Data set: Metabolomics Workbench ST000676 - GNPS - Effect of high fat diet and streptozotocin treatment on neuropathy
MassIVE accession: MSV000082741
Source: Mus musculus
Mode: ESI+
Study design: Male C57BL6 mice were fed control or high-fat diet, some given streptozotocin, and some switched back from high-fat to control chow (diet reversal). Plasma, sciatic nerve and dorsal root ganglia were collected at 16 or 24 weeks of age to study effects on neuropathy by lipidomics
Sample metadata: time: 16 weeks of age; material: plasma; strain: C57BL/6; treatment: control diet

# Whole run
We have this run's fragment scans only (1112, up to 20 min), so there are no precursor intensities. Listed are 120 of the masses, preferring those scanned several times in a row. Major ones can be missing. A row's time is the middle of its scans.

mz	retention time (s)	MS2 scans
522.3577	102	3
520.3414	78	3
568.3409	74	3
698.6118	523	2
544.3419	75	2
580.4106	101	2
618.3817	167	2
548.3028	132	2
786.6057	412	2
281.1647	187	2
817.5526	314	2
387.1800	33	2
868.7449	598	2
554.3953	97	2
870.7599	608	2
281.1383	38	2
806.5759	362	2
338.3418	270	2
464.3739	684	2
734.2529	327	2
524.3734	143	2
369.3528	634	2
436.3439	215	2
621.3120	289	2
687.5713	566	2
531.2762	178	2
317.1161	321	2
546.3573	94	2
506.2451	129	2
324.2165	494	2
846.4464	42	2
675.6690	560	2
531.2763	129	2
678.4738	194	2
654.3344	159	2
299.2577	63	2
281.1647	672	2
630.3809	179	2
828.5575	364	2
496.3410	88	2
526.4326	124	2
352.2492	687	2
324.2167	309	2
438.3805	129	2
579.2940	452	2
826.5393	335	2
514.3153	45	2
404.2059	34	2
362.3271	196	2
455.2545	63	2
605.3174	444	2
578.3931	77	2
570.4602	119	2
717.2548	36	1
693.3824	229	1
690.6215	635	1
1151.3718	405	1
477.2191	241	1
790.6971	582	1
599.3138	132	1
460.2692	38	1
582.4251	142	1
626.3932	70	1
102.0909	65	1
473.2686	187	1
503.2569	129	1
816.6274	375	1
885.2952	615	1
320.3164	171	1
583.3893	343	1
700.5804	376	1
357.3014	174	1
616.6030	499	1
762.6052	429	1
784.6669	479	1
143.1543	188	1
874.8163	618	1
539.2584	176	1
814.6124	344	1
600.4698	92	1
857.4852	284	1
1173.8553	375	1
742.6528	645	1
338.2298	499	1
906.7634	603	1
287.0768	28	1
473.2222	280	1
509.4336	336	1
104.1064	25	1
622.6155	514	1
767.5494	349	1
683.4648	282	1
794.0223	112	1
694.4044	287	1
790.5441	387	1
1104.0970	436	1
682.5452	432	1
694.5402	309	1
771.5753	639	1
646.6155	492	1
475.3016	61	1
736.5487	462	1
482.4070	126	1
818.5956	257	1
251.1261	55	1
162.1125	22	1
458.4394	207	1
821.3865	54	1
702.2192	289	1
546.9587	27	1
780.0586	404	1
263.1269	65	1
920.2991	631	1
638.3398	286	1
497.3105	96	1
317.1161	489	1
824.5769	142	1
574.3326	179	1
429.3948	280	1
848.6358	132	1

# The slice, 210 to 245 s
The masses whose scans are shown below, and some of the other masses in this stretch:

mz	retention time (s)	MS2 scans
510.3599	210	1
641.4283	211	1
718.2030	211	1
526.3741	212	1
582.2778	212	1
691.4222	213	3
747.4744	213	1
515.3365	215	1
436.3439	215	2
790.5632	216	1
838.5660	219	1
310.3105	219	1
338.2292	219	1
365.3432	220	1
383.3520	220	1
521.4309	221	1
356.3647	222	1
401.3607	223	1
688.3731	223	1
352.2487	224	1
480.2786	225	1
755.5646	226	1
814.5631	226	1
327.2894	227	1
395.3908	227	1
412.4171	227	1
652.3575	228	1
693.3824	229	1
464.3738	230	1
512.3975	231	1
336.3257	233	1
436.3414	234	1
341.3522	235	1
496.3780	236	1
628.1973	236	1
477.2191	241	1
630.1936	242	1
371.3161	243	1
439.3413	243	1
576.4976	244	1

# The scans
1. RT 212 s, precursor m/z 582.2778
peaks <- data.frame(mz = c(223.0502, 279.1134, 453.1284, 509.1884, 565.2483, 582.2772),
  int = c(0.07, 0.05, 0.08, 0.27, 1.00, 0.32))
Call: Precursor loses NH3 to 565.2483. Tentative composition C29H46NO7P2+. (p = 0.59)

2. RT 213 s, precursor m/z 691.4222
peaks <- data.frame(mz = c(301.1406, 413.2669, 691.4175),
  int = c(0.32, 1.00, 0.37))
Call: Tentative composition C40H60NaO8+. A better scan would help confirm this. (p = 0.85)

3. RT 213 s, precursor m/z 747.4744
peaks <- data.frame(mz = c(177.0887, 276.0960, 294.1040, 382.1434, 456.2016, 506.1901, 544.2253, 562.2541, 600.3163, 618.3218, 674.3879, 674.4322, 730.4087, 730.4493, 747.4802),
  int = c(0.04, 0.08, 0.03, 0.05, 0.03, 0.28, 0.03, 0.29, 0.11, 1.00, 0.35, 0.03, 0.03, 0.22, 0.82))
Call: Tentative formulas, best first: C48H63N2O5+ 0.09. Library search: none.

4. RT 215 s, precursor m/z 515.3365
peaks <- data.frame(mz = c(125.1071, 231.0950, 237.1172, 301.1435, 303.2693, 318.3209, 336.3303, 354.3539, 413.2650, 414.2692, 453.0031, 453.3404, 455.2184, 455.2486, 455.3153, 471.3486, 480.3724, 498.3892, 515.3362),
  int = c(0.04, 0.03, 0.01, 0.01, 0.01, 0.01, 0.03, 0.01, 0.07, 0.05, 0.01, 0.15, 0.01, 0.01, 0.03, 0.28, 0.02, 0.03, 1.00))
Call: Precursor loses C2H4O2 to 455.3153. Low-mass fragments fit 125.1071 C7H13N2+. No confident formula. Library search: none.

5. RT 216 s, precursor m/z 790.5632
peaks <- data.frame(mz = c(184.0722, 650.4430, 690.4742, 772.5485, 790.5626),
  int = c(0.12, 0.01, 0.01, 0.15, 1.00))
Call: Precursor loses H2O to 772.5485. Peaks explained: 772.5485 C42H79NO9P+, 690.4742 C36H69NO9P+, 650.4430 C33H65NO9P+, 184.0722 C5H15NO4P+. Tentative composition C42H81NO10P+. (p = 0.90) Class: Glycerophospholipids.

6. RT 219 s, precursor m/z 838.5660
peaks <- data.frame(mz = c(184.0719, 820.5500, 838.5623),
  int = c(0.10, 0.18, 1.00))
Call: Precursor loses H2O to 820.5500. C46H81NO10P+; most likely C46H80NO10P as [M+H]+. No structure assigned. (p = 0.79)

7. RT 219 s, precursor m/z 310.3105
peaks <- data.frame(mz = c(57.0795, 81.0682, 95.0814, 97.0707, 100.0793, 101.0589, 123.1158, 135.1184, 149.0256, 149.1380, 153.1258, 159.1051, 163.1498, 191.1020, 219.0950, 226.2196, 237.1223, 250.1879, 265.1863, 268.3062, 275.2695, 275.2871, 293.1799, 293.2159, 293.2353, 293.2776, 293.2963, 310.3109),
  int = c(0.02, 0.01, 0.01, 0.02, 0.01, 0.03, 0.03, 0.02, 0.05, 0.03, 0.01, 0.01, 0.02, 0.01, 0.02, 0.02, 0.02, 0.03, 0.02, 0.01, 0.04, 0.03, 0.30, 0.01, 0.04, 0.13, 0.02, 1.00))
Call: Precursor loses H2O + NH3 to 275.2695. Tentative composition C20H40NO+. A better scan would help confirm this.

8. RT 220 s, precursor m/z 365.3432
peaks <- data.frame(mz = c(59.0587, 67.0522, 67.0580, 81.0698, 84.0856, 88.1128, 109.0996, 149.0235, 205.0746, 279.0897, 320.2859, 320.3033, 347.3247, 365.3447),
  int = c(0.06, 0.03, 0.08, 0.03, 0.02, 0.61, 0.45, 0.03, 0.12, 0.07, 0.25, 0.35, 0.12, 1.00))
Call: Low-mass fragments fit 88.1128 C5H14N+, 59.0587 C2H7N2+. No confident formula. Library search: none.

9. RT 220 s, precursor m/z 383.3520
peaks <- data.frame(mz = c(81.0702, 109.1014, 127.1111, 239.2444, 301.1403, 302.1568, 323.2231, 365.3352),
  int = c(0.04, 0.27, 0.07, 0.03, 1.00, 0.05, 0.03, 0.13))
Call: Ion formula C24H47O3+; adduct and structure open. Another ion of the same compound would help confirm this.

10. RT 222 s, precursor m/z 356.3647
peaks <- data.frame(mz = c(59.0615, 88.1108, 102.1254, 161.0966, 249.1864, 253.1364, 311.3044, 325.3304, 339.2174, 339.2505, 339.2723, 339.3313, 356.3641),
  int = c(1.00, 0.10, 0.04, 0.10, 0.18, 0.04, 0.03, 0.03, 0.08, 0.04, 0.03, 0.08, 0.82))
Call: Low-mass fragments fit 88.1108 C5H14N+, 59.0615 C2H7N2+. No confident formula. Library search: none.

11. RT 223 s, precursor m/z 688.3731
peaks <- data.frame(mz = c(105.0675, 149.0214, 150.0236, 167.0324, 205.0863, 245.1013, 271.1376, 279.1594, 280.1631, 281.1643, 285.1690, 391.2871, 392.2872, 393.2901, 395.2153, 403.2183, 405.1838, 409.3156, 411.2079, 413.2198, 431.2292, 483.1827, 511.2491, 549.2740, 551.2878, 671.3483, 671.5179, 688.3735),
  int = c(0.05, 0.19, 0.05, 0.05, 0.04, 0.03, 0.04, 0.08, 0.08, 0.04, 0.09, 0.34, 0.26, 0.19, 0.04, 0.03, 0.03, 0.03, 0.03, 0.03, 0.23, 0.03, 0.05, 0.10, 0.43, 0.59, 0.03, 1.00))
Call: Tentative formulas, best first: C43H50N3O5+ 0.23. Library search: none.

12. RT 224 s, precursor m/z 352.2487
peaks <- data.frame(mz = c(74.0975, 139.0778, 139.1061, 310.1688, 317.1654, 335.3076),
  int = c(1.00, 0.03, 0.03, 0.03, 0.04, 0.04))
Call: Low-mass fragments fit 74.0975 C4H12N+. Tentative formulas, best first: C20H34NO4+ 0.48. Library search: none.

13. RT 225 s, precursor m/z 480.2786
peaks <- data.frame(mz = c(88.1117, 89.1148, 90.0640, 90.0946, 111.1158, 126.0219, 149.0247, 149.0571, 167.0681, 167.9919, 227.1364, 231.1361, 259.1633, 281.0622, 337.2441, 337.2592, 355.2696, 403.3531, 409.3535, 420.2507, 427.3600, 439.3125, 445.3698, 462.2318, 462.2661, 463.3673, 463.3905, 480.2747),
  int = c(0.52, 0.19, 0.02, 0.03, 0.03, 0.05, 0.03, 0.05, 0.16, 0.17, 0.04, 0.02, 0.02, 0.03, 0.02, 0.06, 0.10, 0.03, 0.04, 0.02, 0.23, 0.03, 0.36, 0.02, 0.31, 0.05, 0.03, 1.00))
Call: Precursor loses H2O to 462.2661. Low-mass fragments fit 111.1158 C8H15+, 88.1117 C5H14N+. No confident formula. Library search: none.

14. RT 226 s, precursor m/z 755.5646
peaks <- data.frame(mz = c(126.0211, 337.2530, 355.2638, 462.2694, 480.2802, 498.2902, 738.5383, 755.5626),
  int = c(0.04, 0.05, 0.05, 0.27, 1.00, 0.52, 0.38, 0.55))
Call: Precursor loses NH3 to 738.5383. Tentative formulas, best first: C51H71N4O+ 0.15. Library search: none.

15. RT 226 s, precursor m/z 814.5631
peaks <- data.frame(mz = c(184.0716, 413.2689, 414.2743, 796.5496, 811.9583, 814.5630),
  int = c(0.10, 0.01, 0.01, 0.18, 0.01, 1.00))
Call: Precursor loses H2O to 796.5496. Tentative composition C44H81NO10P+. (p = 0.83)

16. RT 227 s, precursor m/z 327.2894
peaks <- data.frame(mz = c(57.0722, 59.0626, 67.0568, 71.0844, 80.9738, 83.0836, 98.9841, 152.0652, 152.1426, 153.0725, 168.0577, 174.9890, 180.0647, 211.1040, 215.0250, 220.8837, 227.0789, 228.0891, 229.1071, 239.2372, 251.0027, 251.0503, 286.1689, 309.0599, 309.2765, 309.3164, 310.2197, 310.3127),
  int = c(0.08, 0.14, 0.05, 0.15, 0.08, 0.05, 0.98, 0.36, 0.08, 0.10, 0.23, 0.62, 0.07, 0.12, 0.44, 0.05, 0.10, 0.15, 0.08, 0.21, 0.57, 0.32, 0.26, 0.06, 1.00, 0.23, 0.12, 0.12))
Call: Precursor loses H2O to 309.2765. Low-mass fragments fit 71.0844 C5H11+. No confident formula. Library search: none.

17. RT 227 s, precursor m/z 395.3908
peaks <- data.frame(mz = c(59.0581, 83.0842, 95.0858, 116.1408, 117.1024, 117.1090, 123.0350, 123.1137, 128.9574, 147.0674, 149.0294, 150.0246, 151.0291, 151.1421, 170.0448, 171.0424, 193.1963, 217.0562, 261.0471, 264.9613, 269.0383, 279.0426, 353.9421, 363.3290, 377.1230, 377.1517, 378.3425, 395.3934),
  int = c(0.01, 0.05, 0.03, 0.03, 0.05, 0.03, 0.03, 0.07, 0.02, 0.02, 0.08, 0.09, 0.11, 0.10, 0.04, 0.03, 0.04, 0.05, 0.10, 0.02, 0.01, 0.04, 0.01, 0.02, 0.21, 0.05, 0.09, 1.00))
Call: Low-mass fragments fit 117.1024 C5H13N2O+, 95.0858 C7H11+, 83.0842 C6H11+. No confident formula. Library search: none.

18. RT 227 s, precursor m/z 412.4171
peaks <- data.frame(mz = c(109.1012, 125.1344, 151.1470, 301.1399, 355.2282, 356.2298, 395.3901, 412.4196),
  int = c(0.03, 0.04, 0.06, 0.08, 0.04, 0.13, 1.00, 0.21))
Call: Precursor loses NH3 to 395.3901. C26H54NO2+; most likely C26H50O2 as [M+NH4]+. No structure assigned. (p = 0.78) Class: Fatty Acyls.

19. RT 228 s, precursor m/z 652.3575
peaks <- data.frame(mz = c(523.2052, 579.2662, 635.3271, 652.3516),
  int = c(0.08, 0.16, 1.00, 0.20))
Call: Precursor loses NH3 to 635.3271. Tentative composition C34H56NO7P2+. (p = 0.57)

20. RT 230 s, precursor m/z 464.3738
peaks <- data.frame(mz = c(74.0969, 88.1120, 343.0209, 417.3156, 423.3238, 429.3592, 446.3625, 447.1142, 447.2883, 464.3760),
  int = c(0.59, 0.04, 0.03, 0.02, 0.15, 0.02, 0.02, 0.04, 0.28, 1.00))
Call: Low-mass fragments fit 88.1120 C5H14N+, 74.0969 C4H12N+. No confident formula. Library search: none.

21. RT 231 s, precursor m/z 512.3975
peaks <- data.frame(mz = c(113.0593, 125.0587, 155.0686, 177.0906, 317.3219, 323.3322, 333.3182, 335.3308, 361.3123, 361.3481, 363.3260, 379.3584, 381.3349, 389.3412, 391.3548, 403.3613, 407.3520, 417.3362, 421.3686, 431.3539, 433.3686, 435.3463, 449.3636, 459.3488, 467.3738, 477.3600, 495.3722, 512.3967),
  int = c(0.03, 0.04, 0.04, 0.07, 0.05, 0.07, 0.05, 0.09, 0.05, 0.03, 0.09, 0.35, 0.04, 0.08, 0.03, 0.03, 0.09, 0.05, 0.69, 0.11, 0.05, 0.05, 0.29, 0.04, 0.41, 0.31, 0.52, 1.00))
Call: Precursor loses H2O + NH3 to 477.3600, CH3NO to 467.3738. C29H54NO6+; most likely C29H50O6 as [M+NH4]+. No structure assigned. (p = 0.88)

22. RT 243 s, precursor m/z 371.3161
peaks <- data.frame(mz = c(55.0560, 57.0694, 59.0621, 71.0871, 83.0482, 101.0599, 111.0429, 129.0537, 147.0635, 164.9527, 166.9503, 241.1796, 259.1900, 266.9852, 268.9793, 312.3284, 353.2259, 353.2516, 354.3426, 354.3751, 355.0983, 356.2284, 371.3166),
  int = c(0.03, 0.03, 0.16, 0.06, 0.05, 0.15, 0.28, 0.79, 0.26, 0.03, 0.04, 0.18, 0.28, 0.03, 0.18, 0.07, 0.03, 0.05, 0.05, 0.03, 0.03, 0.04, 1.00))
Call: C22H43O4+; most likely C22H42O4 as [M+H]+. No structure assigned. (p = 0.96)

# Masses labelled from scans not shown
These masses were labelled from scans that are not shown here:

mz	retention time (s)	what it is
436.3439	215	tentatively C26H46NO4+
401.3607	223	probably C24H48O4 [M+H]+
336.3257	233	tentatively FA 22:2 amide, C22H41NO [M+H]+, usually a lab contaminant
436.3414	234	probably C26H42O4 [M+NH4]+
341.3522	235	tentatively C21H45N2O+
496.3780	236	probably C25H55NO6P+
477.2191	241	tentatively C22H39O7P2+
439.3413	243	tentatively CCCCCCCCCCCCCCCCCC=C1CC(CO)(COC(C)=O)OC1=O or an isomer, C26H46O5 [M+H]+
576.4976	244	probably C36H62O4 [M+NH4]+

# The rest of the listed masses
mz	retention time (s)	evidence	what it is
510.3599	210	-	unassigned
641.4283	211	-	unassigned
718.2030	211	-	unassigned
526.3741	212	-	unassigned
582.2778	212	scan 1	tentatively C29H46NO7P2+
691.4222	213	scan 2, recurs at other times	tentatively C40H60NaO8+ (perhaps background, or a peak's tail)
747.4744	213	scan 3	unassigned
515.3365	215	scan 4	unassigned
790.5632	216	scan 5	tentatively C42H81NO10P+
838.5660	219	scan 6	probably C46H80NO10P [M+H]+
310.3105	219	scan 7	tentatively C20H40NO+
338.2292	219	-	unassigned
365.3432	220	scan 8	unassigned
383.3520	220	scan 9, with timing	probably [M+H-H2O]+ of the molecule that gives 401.3607 (C24H48O4)
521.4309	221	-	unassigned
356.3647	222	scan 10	unassigned
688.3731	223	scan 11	unassigned
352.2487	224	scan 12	unassigned
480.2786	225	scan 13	unassigned
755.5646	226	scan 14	unassigned
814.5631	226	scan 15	tentatively C44H81NO10P+
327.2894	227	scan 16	unassigned
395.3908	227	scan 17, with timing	probably [M+H]+ of the molecule that gives 412.4171 (C26H50O2)
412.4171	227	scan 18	probably C26H50O2 [M+NH4]+
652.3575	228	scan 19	tentatively C34H56NO7P2+
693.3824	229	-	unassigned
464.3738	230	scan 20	unassigned
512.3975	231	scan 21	probably C29H50O6 [M+NH4]+
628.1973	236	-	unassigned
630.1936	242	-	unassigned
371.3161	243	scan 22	probably C22H42O4 [M+H]+

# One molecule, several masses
- At 223 s, 2 masses probably come from one molecule, C24H48O4: 401.3607 [M+H]+ and 383.3520 [M+H-H2O]+.
- At 227 s, 2 masses probably come from one molecule, C26H50O2: 412.4171 [M+NH4]+ and 395.3908 [M+H]+.